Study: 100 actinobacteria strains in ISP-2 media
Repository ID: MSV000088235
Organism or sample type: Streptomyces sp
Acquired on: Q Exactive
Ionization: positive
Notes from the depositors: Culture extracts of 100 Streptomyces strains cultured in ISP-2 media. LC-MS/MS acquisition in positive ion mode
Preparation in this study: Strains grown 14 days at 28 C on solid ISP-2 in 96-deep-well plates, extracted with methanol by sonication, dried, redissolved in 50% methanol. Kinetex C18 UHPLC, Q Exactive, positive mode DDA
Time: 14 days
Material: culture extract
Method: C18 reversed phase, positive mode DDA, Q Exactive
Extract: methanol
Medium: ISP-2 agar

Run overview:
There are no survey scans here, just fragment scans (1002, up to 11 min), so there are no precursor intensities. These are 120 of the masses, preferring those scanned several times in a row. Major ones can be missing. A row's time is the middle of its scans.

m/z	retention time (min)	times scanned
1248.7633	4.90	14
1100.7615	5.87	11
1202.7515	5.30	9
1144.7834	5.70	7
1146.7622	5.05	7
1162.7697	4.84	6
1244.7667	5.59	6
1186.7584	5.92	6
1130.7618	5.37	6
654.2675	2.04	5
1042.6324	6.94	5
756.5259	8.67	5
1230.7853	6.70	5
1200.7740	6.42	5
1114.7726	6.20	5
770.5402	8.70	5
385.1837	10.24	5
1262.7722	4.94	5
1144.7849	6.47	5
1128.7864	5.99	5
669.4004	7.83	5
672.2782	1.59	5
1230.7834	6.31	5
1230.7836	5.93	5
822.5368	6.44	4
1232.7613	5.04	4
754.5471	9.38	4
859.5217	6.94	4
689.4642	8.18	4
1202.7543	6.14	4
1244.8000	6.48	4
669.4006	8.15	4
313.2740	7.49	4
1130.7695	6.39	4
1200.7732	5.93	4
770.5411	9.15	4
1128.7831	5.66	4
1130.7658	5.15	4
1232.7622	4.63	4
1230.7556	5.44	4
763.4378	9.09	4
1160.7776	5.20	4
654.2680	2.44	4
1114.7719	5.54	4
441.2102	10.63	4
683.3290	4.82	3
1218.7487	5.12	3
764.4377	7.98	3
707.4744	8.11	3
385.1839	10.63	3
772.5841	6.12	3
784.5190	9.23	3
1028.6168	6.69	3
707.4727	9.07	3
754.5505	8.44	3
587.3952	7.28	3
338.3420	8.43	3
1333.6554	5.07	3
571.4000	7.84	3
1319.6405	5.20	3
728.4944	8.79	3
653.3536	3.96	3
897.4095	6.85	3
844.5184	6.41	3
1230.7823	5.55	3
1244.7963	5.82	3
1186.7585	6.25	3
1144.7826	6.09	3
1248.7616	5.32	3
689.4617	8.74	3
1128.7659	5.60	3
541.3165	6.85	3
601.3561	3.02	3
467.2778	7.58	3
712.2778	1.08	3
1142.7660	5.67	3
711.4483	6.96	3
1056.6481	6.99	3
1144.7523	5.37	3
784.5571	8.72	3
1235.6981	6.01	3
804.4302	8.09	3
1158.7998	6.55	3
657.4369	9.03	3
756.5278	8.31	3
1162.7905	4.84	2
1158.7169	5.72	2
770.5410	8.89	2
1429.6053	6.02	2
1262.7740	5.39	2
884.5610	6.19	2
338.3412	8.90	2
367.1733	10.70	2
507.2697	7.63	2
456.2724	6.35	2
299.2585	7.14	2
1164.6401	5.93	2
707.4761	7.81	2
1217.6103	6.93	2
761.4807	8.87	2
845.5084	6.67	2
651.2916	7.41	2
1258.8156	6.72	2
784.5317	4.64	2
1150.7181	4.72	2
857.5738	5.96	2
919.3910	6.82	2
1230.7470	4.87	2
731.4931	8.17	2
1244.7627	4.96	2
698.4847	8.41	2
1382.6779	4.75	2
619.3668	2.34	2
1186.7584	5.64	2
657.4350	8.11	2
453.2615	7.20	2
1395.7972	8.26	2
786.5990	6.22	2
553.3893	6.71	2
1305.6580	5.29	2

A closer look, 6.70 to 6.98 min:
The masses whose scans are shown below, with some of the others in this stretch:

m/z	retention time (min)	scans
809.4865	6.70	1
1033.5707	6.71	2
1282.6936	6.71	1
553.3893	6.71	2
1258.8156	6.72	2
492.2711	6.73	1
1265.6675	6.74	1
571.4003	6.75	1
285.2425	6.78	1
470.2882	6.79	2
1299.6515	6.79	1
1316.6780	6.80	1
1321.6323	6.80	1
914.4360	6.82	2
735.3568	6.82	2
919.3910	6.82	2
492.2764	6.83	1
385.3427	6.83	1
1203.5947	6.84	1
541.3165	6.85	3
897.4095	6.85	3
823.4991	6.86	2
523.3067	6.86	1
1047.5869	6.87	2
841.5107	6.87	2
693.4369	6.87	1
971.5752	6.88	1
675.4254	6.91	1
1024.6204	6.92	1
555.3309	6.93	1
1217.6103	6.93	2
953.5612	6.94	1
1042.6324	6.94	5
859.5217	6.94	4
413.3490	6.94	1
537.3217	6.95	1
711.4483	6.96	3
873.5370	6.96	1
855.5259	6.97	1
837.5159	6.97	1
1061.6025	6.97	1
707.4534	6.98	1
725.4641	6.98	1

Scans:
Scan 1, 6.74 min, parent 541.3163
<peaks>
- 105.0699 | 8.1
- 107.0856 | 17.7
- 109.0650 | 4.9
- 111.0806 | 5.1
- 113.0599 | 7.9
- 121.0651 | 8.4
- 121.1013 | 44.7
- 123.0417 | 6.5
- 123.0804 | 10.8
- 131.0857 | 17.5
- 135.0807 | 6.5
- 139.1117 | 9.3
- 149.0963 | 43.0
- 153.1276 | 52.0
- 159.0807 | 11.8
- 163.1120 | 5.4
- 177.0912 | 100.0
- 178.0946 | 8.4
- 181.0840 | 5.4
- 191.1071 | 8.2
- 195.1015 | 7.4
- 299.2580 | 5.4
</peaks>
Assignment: Tentative composition C32H45O7+. Estimated probability 0.86.
Peaks:
- 105.0699 C8H9+
- 107.0856 C8H11+
- 109.0650 C7H9O+
- 111.0806 C7H11O+
- 113.0599 C6H9O2+
- 121.0651 C8H9O+
- 121.1013 C9H13+
- 123.0804 C8H11O+
- 131.0857 C10H11+
- 135.0807 C9H11O+
- 139.1117 C9H15O+
- 149.0963 C10H13O+
- 153.1276 C10H17O+
- 159.0807 C11H11O+
- 163.1120 C11H15O+
- 177.0912 C11H13O2+
- 191.1071 C12H15O2+
- 195.1015 C11H15O3+
- 299.2580 C18H35O3+

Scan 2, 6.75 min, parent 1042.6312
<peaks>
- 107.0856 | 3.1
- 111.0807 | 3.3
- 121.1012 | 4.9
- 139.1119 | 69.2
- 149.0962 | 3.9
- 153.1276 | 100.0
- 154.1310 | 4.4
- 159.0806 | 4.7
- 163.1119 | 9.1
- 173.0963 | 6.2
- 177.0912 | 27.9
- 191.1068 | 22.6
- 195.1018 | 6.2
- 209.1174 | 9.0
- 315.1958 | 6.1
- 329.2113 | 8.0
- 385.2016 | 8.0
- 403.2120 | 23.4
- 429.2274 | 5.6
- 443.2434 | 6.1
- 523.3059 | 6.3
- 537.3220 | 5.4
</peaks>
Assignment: [M+NH4]+ of C54H88O18; a weak lead is Elaiophylin, CCC1C(C)OC(O)(C(C)C(O)C(C)C2OC(=O)C=CC=CC(C)C(C(C)C(O)C(C)C3(O)CC(OC4CC(O)C(O)C(C)O4)C(CC)C(C)O3)OC(=O)C=CC=CC2C)CC1OC1CC(O)C(O)C(C)O1 or something close to it. Estimated probability 0.66.
Peaks:
- 121.1012 C9H13+
- 139.1119 C9H15O+
- 153.1276 C10H17O+
- 159.0806 C11H11O+
- 163.1119 C11H15O+
- 173.0963 C12H13O+
- 177.0912 C11H13O2+
- 191.1068 C12H15O2+
- 195.1018 C11H15O3+
- 209.1174 C12H17O3+
- 315.1958 C20H27O3+
- 329.2113 C21H29O3+
- 385.2016 C23H29O5+
- 403.2120 C23H31O6+
- 429.2274 C25H33O6+
- 443.2434 C26H35O6+
Chance of each structure for C54H88O18 [M+NH4]+:
- Elaiophylin, CCC1C(C)OC(O)(C(C)C(O)C(C)C2OC(=O)C=CC=CC(C)C(C(C)C(O)C(C)C3(O)CC(OC4CC(O)C(O)C(C)O4)C(CC)C(C)O3)OC(=O)C=CC=CC2C)CC1OC1CC(O)C(O)C(C)O1 35%
- CCC1C(C)OC(OC)(C(C)C(O)C(C)C2OC(=O)C=CC=CC(C)C(C(C)C(O)C(C)C3(O)CC(OC4CC(O)C(O)C(C)O4)C(C)C(C)O3)OC(=O)C=CC=CC2C)CC1OC1CC(O)C(O)C(C)O1 (in silico) 6%
- other 59%

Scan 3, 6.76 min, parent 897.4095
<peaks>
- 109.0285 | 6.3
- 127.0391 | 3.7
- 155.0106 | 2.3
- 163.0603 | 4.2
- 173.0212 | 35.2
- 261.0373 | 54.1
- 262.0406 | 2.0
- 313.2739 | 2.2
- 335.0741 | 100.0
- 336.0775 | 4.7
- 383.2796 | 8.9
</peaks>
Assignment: Tentative composition C37H70O22P+. Estimated probability 0.61.
Peaks:
- 109.0285 C6H5O2+
- 163.0603 C6H11O5+
- 173.0212 C3H10O6P+
- 261.0373 C6H14O9P+
- 335.0741 C9H20O11P+
- 383.2796 C22H39O5+
Chance of each structure for C37H69O22P [M+H]+:
- LPIM2(16:0/0:0), CCCCCCCCCCCCCCCC(=O)OCC(O)COP(=O)(O)OC1C(OC2OC(CO)C(O)C(O)C2O)C(O)C(O)C(O)C1OC1OC(CO)C(O)C(O)C1O 37%
- other 63%

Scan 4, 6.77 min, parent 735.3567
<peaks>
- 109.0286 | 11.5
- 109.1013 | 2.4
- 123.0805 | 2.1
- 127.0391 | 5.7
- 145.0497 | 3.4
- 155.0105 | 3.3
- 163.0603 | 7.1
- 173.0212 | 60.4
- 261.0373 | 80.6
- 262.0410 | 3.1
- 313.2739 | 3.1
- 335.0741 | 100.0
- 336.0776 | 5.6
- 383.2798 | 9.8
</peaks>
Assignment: [M+H]+ of C31H59O17P; a weak lead is LPIM1(16:0/0:0), CCCCCCCCCCCCCCCC(=O)OCC(O)COP(=O)(O)OC1C(O)C(O)C(O)C(O)C1OC1OC(CO)C(O)C(O)C1O or something close to it. Estimated probability 0.52.
Peaks:
- 109.0286 C6H5O2+
- 127.0391 C6H7O3+
- 163.0603 C6H11O5+
- 173.0212 C3H10O6P+
- 261.0373 C6H14O9P+
- 335.0741 C9H20O11P+
- 383.2798 C22H39O5+

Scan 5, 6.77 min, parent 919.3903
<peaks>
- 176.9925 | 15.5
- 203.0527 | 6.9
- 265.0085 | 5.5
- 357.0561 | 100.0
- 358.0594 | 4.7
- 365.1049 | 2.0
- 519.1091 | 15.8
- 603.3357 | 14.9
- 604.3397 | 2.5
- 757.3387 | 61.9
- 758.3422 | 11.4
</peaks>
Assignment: Tentative composition C37H69NaO22P+. Estimated probability 0.69. Class: Glycerophospholipids.
Peaks:
- 176.9925 C3H7NaO5P+
- 203.0527 C6H12NaO6+
- 265.0085 C6H11NaO8P+
- 757.3387 C31H59NaO17P+
Chance of each structure for C37H69O22P [M+Na]+:
- LPIM2(16:0/0:0), CCCCCCCCCCCCCCCC(=O)OCC(O)COP(=O)(O)OC1C(OC2OC(CO)C(O)C(O)C2O)C(O)C(O)C(O)C1OC1OC(CO)C(O)C(O)C1O 25%
- other 75%

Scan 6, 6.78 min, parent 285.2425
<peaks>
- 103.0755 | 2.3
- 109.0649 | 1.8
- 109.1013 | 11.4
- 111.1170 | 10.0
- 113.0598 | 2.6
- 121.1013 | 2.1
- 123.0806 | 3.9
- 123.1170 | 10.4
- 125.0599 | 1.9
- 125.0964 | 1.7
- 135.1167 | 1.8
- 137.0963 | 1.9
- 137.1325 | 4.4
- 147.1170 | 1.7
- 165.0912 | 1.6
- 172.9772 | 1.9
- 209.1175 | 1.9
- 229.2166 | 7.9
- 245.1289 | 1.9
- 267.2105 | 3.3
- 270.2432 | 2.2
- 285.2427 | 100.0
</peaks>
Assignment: Tentative composition C17H33O3+. Estimated probability 0.88.
Peaks:
- 103.0755 C5H11O2+
- 109.0649 C7H9O+
- 109.1013 C8H13+
- 111.1170 C8H15+
- 113.0598 C6H9O2+
- 121.1013 C9H13+
- 123.0806 C8H11O+
- 123.1170 C9H15+
- 125.0599 C7H9O2+
- 125.0964 C8H13O+
- 135.1167 C10H15+
- 137.0963 C9H13O+
- 137.1325 C10H17+
- 147.1170 C11H15+
- 229.2166 C14H29O2+ (C3H4O lost)
- 285.2427 precursor

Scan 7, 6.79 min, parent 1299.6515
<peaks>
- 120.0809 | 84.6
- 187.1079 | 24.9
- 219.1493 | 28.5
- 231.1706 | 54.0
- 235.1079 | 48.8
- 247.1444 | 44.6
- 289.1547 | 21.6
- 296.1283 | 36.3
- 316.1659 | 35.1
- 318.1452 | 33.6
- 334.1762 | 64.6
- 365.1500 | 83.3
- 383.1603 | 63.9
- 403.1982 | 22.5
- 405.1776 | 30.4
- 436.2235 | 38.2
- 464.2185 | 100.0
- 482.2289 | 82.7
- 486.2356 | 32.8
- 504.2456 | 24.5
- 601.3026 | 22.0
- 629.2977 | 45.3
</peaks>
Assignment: By mass alone: 120.0809 C8H10N+.

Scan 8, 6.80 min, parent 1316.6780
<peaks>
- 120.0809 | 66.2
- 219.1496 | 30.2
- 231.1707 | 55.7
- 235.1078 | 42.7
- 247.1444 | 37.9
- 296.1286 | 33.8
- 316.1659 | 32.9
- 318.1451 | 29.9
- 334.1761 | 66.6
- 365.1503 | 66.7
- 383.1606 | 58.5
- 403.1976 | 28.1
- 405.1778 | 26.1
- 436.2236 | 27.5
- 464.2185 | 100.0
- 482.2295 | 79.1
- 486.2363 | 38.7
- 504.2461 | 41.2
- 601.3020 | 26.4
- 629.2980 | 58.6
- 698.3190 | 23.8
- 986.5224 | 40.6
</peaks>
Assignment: By mass alone: 120.0809 C8H10N+.

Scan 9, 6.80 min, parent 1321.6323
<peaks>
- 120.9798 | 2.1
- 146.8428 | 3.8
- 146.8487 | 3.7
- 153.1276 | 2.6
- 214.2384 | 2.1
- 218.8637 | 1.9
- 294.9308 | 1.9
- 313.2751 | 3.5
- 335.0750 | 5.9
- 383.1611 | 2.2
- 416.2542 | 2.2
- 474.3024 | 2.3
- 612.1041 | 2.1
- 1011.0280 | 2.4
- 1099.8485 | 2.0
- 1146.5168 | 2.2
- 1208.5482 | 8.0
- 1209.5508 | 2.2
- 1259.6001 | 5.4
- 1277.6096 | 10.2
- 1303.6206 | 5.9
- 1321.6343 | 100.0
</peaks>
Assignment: Mass differences fit H2O to 1303.6206. By mass alone: 153.1276 C10H17O+.

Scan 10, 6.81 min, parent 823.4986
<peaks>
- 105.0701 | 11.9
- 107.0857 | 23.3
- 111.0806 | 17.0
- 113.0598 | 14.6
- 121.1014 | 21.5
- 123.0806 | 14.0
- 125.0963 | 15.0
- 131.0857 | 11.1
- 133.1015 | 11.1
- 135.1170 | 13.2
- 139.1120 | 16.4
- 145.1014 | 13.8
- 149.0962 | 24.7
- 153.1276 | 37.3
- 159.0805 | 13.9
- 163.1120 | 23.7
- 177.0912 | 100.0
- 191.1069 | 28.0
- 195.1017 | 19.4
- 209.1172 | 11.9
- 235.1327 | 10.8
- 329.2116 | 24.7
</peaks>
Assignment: By mass alone: 163.1120 C11H15O+, 153.1276 C10H17O+, 145.1014 C11H13+, 139.1120 C9H15O+, 135.1170 C10H15+, 133.1015 C10H13+, 131.0857 C10H11+, 125.0963 C8H13O+, 123.0806 C8H11O+, 121.1014 C9H13+, 111.0806 C7H11O+, 107.0857 C8H11+, 105.0701 C8H9+.

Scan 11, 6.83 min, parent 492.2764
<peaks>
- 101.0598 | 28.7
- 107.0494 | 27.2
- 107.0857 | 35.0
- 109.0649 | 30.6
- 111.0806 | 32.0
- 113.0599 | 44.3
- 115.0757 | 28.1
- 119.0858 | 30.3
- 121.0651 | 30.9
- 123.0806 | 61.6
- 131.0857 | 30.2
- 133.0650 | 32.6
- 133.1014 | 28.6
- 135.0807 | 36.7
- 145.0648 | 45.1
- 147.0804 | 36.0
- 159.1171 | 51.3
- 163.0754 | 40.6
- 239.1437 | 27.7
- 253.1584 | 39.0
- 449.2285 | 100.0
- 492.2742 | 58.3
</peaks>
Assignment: By mass alone: 159.1171 C12H15+, 135.0807 C9H11O+, 133.1014 C10H13+, 131.0857 C10H11+, 123.0806 C8H11O+, 121.0651 C8H9O+, 119.0858 C9H11+, 115.0757 C6H11O2+, 113.0599 C6H9O2+, 111.0806 C7H11O+, 107.0857 C8H11+, 107.0494 C7H7O+.

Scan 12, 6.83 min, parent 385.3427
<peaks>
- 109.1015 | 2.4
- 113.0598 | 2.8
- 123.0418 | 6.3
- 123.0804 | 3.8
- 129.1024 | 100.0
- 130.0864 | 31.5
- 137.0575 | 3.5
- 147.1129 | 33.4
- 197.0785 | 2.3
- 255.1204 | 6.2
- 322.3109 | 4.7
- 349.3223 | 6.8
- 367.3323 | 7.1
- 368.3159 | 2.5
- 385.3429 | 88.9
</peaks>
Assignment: [M+H]+ of C22H44N2O3; probably Lys-C16:0, CCCCCCCCCCCCCCCC(=O)NC(CCCCN)C(=O)O or a near isomer. Estimated probability 0.71.
Peaks:
- 129.1024 C6H13N2O+
- 130.0864 C6H12NO2+
- 147.1129 C6H15N2O2+
- 322.3109 C21H40NO+ (CH5NO2 lost)
- 349.3223 C22H41N2O+ (2 H2O lost)
- 367.3323 C22H43N2O2+ (H2O lost)
- 385.3429 precursor
Chance of each structure for C22H44N2O3 [M+H]+:
- Lys-C16:0, CCCCCCCCCCCCCCCC(=O)NC(CCCCN)C(=O)O 19%
- other 81%

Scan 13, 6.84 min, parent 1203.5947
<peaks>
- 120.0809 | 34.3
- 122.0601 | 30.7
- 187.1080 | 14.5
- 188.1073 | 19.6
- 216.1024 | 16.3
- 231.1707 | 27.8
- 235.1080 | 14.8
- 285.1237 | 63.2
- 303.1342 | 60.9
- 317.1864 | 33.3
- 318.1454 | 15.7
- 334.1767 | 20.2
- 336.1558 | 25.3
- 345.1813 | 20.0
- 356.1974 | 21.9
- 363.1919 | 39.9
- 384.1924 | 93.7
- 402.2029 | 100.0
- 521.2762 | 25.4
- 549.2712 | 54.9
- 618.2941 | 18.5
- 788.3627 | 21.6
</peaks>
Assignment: By mass alone: 120.0809 C8H10N+.

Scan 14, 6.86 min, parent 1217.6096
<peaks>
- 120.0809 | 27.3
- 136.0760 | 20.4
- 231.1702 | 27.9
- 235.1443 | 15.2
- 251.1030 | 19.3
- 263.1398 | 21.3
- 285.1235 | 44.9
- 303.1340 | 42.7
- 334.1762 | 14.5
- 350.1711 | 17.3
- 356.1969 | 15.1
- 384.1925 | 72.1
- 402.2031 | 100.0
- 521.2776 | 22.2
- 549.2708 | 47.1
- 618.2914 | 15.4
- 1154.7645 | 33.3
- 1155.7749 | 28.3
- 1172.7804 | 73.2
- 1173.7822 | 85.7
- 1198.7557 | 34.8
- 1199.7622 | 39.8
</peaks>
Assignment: By mass alone: 136.0760 C8H10NO+, 120.0809 C8H10N+.

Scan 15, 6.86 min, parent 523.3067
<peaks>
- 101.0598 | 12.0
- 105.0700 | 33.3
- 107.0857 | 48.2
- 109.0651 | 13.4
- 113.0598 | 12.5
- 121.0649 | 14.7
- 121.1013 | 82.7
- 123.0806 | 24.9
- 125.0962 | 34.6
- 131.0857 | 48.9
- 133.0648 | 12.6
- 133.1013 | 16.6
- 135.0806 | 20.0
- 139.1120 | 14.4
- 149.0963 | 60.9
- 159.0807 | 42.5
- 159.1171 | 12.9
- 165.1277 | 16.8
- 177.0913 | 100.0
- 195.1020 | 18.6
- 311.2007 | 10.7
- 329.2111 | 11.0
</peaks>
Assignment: Tentative composition C32H43O6+. Estimated probability 0.65.
Peaks:
- 101.0598 C5H9O2+
- 105.0700 C8H9+
- 107.0857 C8H11+
- 109.0651 C7H9O+
- 113.0598 C6H9O2+
- 121.0649 C8H9O+
- 121.1013 C9H13+
- 123.0806 C8H11O+
- 125.0962 C8H13O+
- 131.0857 C10H11+
- 133.0648 C9H9O+
- 133.1013 C10H13+
- 135.0806 C9H11O+
- 139.1120 C9H15O+
- 149.0963 C10H13O+
- 159.0807 C11H11O+
- 159.1171 C12H15+
- 165.1277 C11H17O+
- 177.0913 C11H13O2+
- 195.1020 C11H15O3+
- 311.2007 C21H27O2+
- 329.2111 C21H29O3+

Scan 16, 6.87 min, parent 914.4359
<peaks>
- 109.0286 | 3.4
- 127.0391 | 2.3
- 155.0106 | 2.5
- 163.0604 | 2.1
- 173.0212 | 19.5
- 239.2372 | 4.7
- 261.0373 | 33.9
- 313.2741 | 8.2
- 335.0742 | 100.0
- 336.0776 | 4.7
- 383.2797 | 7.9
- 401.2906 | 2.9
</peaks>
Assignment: Tentative composition C37H73NO22P+. Estimated probability 0.58.
Peaks:
- 173.0212 C3H10O6P+
- 239.2372 C16H31O+
- 261.0373 C6H14O9P+
- 313.2741 C19H37O3+
- 335.0742 C9H20O11P+
- 383.2797 C22H39O5+
Chance of each structure for C37H69O22P [M+NH4]+:
- LPIM2(16:0/0:0), CCCCCCCCCCCCCCCC(=O)OCC(O)COP(=O)(O)OC1C(OC2OC(CO)C(O)C(O)C2O)C(O)C(O)C(O)C1OC1OC(CO)C(O)C(O)C1O 19%
- other 81%

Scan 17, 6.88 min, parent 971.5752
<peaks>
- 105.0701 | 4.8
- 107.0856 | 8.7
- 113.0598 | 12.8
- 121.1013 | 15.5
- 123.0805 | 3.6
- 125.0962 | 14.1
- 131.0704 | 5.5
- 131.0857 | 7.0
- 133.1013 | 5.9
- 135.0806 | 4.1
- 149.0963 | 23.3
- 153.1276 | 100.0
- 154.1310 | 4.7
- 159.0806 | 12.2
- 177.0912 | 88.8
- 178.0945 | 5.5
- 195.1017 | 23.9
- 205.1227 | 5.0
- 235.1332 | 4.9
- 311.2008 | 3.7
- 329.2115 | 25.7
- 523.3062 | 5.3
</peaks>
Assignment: [M+H-2H2O]+ of C54H86O17; a weak lead is CCC1C(C)OC(C(C)C(O)C(C)C2OC(=O)C=CC=CC(C)C(C(C)C(O)C(C)C3(O)CC(OC4CC(O)C(O)C(C)O4)C(CC)C(C)O3)OC(=O)C=CC=CC2C)=CC1OC1CC(O)C(O)C(C)O1 or something close to it. Estimated probability 0.50.
Peaks:
- 105.0701 C8H9+
- 107.0856 C8H11+
- 113.0598 C6H9O2+
- 121.1013 C9H13+
- 125.0962 C8H13O+
- 131.0704 C6H11O3+
- 131.0857 C10H11+
- 133.1013 C10H13+
- 135.0806 C9H11O+
- 149.0963 C10H13O+
- 153.1276 C10H17O+
- 159.0806 C11H11O+
- 177.0912 C11H13O2+
- 195.1017 C11H15O3+
- 205.1227 C13H17O2+
- 235.1332 C14H19O3+
- 329.2115 C21H29O3+

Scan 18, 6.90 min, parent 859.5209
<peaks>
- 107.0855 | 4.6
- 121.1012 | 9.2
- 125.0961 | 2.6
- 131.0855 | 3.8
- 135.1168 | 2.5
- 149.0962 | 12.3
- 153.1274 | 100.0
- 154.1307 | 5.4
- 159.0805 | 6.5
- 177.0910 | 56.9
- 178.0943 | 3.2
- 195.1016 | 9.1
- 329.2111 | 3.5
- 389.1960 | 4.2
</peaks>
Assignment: [M+H-H2O]+ of C48H76O14; a weak lead is CCC(C=CC(=O)C(C)C(O)C(C)C1OC(=O)C=CC=CC(C)C(C(C)C(O)C(C)C2(O)CC(OC3CC(O)C(O)C(C)O3)C(CC)C(C)O2)OC(=O)C=CC=CC1C)C(C)O or something close to it. Estimated probability 0.52.
Peaks:
- 107.0855 C8H11+
- 121.1012 C9H13+
- 149.0962 C10H13O+
- 153.1274 C10H17O+
- 159.0805 C11H11O+
- 177.0910 C11H13O2+
- 195.1016 C11H15O3+
- 389.1960 C22H29O6+
Chance of each structure:
- CCC(C=CC(=O)C(C)C(O)C(C)C1OC(=O)C=CC=CC(C)C(C(C)C(O)C(C)C2(O)CC(OC3CC(O)C(O)C(C)O3)C(CC)C(C)O2)OC(=O)C=CC=CC1C)C(C)O as [M+H-H2O]+ 30%
- CCC1C(O)CC(O)(C(C)C(O)C(C)C2OC(=O)C=CC=CC(C)C(C(C)C(O)C(C)C3(O)CC(OC4CC(O)C(O)C(C)O4)C(CC)C(C)O3)OC(=O)C=CC=CC2C)OC1C as [M+H-2H2O]+ 20%
- CCC1C(C)OC(O)(C(C)C(O)C(C)C2OC(=O)C=CC=CC(C)C(C(C)C(O)C(C)C3(O)CC(OC)C(C)C(C)O3)OC(=O)C=CC=CC2C)CC1OC1CC(O)C(O)C(C)O1 as [M+H-2H2O]+ 5%
- other 45%

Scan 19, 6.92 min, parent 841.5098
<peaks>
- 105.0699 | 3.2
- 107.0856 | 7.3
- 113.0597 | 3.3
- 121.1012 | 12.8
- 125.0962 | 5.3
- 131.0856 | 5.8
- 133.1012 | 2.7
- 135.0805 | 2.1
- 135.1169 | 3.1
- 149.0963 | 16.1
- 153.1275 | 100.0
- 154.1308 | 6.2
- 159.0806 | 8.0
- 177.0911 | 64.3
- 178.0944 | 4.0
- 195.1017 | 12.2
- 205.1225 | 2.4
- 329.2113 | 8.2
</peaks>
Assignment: Elutes with scan 18, and together they fit one molecule, C48H76O14, as [M+H-H2O]+ there and [M+H-2H2O]+ here. The ion is then C48H73O12+.
Peaks:
- 107.0856 C8H11+
- 121.1012 C9H13+
- 125.0962 C8H13O+
- 131.0856 C10H11+
- 149.0963 C10H13O+
- 153.1275 C10H17O+
- 159.0806 C11H11O+
- 177.0911 C11H13O2+
- 195.1017 C11H15O3+
- 329.2113 C21H29O3+
Chance of each structure for C48H76O14 [M+H-2H2O]+:
- CCC(C=CC(=O)C(C)C(O)C(C)C1OC(=O)C=CC=CC(C)C(C(C)C(O)C(C)C2(O)CC(OC3CC(O)C(O)C(C)O3)C(CC)C(C)O2)OC(=O)C=CC=CC1C)C(C)O 32%
- other 68%

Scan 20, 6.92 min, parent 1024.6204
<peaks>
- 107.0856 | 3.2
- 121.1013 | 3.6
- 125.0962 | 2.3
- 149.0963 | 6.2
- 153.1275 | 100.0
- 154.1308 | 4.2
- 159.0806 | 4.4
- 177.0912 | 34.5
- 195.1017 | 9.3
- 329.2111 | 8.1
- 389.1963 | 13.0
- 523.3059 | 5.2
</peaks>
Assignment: Appears at about the same time as scan 17, and together they fit one molecule, C54H86O17, as [M+H-2H2O]+ there and [M+NH4]+ here. [M+NH4]+ of C54H86O17; a weak lead is CCC1C(C)OC(C(C)C(O)C(C)C2OC(=O)C=CC=CC(C)C(C(C)C(O)C(C)C3(O)CC(OC4CC(O)C(O)C(C)O4)C(CC)C(C)O3)OC(=O)C=CC=CC2C)=CC1OC1CC(O)C(O)C(C)O1 or something close to it. Estimated probability 0.52.
Peaks:
- 149.0963 C10H13O+
- 153.1275 C10H17O+
- 159.0806 C11H11O+
- 177.0912 C11H13O2+
- 195.1017 C11H15O3+
- 329.2111 C21H29O3+
- 389.1963 C22H29O6+
Chance of each structure for C54H86O17 [M+NH4]+:
- CCC1C(C)OC(C(C)C(O)C(C)C2OC(=O)C=CC=CC(C)C(C(C)C(O)C(C)C3(O)CC(OC4CC(O)C(O)C(C)O4)C(CC)C(C)O3)OC(=O)C=CC=CC2C)=CC1OC1CC(O)C(O)C(C)O1 36%
- CCC1C(C)OC(O)(C(C)C(O)C(C)C2OC(=O)C=CC=CC(C)C(C(C)C(O)C(C)C(=O)OC3OC(C)C(CC)C3C3CC(O)C(O)C(C)O3)OC(=O)C=CC=CC2C)CC1C1CC(O)C(O)C(C)O1 3%
- other 61%

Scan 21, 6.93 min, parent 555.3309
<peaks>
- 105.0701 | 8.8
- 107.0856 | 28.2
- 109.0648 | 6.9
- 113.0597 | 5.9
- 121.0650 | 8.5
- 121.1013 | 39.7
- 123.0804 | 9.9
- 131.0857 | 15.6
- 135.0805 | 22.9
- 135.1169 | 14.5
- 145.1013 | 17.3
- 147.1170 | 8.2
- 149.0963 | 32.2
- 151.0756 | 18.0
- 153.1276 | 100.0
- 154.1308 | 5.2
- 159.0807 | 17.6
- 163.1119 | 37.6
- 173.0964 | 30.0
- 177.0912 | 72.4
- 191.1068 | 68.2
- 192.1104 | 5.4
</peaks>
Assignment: Formula candidates: C33H47O7+, score 0.77. Assuming C33H47O7+: fragment formulas: 191.1068 C12H15O2+, 177.0912 C11H13O2+, 173.0964 C12H13O+, 163.1119 C11H15O+, 159.0807 C11H11O+, 153.1276 C10H17O+, 151.0756 C9H11O2+, 149.0963 C10H13O+, 147.1170 C11H15+, 145.1013 C11H13+, 135.1169 C10H15+, 135.0805 C9H11O+, 131.0857 C10H11+, 123.0804 C8H11O+, 121.1013 C9H13+, 121.0650 C8H9O+, 113.0597 C6H9O2+, 109.0648 C7H9O+, 107.0856 C8H11+, 105.0701 C8H9+.

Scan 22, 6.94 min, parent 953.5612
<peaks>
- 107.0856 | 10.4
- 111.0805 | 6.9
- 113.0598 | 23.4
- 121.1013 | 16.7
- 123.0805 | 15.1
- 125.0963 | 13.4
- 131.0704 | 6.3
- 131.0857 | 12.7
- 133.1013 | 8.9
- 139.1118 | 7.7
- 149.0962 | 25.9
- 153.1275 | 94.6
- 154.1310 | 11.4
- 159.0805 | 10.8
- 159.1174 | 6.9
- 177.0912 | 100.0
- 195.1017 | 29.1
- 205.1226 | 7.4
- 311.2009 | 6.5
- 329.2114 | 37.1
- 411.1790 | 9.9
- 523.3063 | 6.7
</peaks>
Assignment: Tentative composition C54H81O14+. Estimated probability 0.77.
Peaks:
- 107.0856 C8H11+
- 111.0805 C7H11O+
- 113.0598 C6H9O2+
- 121.1013 C9H13+
- 123.0805 C8H11O+
- 125.0963 C8H13O+
- 131.0704 C6H11O3+
- 131.0857 C10H11+
- 133.1013 C10H13+
- 139.1118 C9H15O+
- 149.0962 C10H13O+
- 153.1275 C10H17O+
- 159.0805 C11H11O+
- 159.1174 C12H15+
- 177.0912 C11H13O2+
- 195.1017 C11H15O3+
- 205.1226 C13H17O2+
- 311.2009 C21H27O2+
- 329.2114 C21H29O3+
- 411.1790 C24H27O6+

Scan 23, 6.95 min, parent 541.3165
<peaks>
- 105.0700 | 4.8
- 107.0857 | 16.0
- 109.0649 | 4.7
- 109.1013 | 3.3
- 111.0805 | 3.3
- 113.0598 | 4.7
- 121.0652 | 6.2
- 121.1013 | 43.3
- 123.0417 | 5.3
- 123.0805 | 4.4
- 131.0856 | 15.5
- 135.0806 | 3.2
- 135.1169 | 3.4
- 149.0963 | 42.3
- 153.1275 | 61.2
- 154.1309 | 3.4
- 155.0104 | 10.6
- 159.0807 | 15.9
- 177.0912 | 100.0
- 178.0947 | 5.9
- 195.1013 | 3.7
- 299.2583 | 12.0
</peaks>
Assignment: Tentative composition C32H45O7+. Estimated probability 0.86.
Peaks:
- 105.0700 C8H9+
- 107.0857 C8H11+
- 109.0649 C7H9O+
- 113.0598 C6H9O2+
- 121.0652 C8H9O+
- 121.1013 C9H13+
- 123.0805 C8H11O+
- 131.0856 C10H11+
- 149.0963 C10H13O+
- 153.1275 C10H17O+
- 159.0807 C11H11O+
- 177.0912 C11H13O2+
- 299.2583 C18H35O3+

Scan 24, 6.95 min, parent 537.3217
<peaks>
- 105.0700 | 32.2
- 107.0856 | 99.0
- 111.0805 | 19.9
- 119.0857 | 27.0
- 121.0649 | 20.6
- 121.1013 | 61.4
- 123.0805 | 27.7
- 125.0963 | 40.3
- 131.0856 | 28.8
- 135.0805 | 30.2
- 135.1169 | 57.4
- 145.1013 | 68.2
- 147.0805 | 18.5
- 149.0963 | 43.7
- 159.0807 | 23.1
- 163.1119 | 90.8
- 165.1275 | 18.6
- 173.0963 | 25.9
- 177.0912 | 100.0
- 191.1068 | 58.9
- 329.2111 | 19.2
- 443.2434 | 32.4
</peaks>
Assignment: Formula candidates: C33H45O6+, score 0.71. Assuming C33H45O6+: peaks explained: 443.2434 C26H35O6+, 329.2111 C21H29O3+, 191.1068 C12H15O2+, 177.0912 C11H13O2+, 173.0963 C12H13O+, 165.1275 C11H17O+, 163.1119 C11H15O+, 159.0807 C11H11O+, 149.0963 C10H13O+, 147.0805 C10H11O+, 145.1013 C11H13+, 135.1169 C10H15+, 135.0805 C9H11O+, 131.0856 C10H11+, 125.0963 C8H13O+, 123.0805 C8H11O+, 121.1013 C9H13+, 121.0649 C8H9O+, 119.0857 C9H11+, 111.0805 C7H11O+, 107.0856 C8H11+, 105.0700 C8H9+.

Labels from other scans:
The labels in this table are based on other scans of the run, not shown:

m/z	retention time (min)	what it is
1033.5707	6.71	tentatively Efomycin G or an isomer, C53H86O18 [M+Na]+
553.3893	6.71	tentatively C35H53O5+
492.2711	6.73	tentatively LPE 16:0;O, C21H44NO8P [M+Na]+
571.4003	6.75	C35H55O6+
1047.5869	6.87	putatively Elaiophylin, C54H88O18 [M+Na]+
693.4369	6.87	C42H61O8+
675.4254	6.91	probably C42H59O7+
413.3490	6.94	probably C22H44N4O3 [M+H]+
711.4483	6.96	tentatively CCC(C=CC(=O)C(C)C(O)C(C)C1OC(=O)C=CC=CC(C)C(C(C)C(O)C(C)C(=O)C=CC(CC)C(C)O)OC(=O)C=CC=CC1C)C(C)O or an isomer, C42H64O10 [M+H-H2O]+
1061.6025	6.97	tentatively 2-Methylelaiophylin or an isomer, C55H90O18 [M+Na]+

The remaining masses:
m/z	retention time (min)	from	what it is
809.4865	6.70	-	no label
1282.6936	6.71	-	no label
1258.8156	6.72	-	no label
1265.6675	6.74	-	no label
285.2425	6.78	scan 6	tentatively C17H33O3+
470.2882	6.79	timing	probably [M+H]+ of the molecule that gives 492.2711 (tentatively LPE 16:0;O)
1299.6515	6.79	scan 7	no label
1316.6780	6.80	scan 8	no label
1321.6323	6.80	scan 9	no label
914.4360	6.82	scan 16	tentatively C37H73NO22P+
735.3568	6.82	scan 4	tentatively LPIM1(16:0/0:0) or an isomer, C31H59O17P [M+H]+
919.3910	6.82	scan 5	tentatively C37H69NaO22P+
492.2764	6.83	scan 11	no label
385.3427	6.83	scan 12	likely Lys-C16:0 or an isomer, C22H44N2O3 [M+H]+
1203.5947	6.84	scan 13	no label
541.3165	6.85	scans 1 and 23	tentatively C32H45O7+
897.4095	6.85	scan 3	tentatively C37H70O22P+
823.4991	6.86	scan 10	no label
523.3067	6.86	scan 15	tentatively C32H43O6+
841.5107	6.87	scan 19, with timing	probably [M+H-2H2O]+ of the molecule that gives 859.5217 (C48H76O14)
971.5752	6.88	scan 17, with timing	probably [M+H-2H2O]+ of the molecule that gives 1024.6204 (C54H86O17)
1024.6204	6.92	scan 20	tentatively CCC1C(C)OC(C(C)C(O)C(C)C2OC(=O)C=CC=CC(C)C(C(C)C(O)C(C)C3(O)CC(OC4CC(O)C(O)C(C)O4)C(CC)C(C)O3)OC(=O)C=CC=CC2C)=CC1OC1CC(O)C(O)C(C)O1 or an isomer, C54H86O17 [M+NH4]+
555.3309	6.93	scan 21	no label
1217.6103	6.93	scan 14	no label
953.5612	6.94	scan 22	tentatively C54H81O14+
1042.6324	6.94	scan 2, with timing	probably [M+NH4]+ of the molecule that gives 1047.5869 (putatively Elaiophylin)
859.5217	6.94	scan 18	tentatively CCC(C=CC(=O)C(C)C(O)C(C)C1OC(=O)C=CC=CC(C)C(C(C)C(O)C(C)C2(O)CC(OC3CC(O)C(O)C(C)O3)C(CC)C(C)O2)OC(=O)C=CC=CC1C)C(C)O or an isomer, C48H76O14 [M+H-H2O]+
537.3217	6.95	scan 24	no label
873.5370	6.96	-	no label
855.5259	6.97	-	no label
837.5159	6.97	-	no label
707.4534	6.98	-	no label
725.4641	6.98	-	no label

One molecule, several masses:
- At 6.73 min, 2 masses probably come from one molecule, tentatively LPE 16:0;O (C21H44NO8P): 492.2711 [M+Na]+ and 470.2882 [M+H]+.
- At 6.87 min, 2 masses probably come from one molecule, putatively Elaiophylin (C54H88O18): 1047.5869 [M+Na]+ and 1042.6324 [M+NH4]+.
- At 6.92 min, 2 masses probably come from one molecule, tentatively CCC1C(C)OC(C(C)C(O)C(C)C2OC(=O)C=CC=CC(C)C(C(C)C(O)C(C)C3(O)CC(OC4CC(O)C(O)C(C)O4)C(CC)C(C)O3)OC(=O)C=CC=CC2C)=CC1OC1CC(O)C(O)C(C)O1 or an isomer (C54H86O17): 1024.6204 [M+NH4]+ and 971.5752 [M+H-2H2O]+.
- At 6.94 min, 2 masses probably come from one molecule, tentatively CCC(C=CC(=O)C(C)C(O)C(C)C1OC(=O)C=CC=CC(C)C(C(C)C(O)C(C)C2(O)CC(OC3CC(O)C(O)C(C)O3)C(CC)C(C)O2)OC(=O)C=CC=CC1C)C(C)O or an isomer (C48H76O14): 859.5217 [M+H-H2O]+ and 841.5107 [M+H-2H2O]+.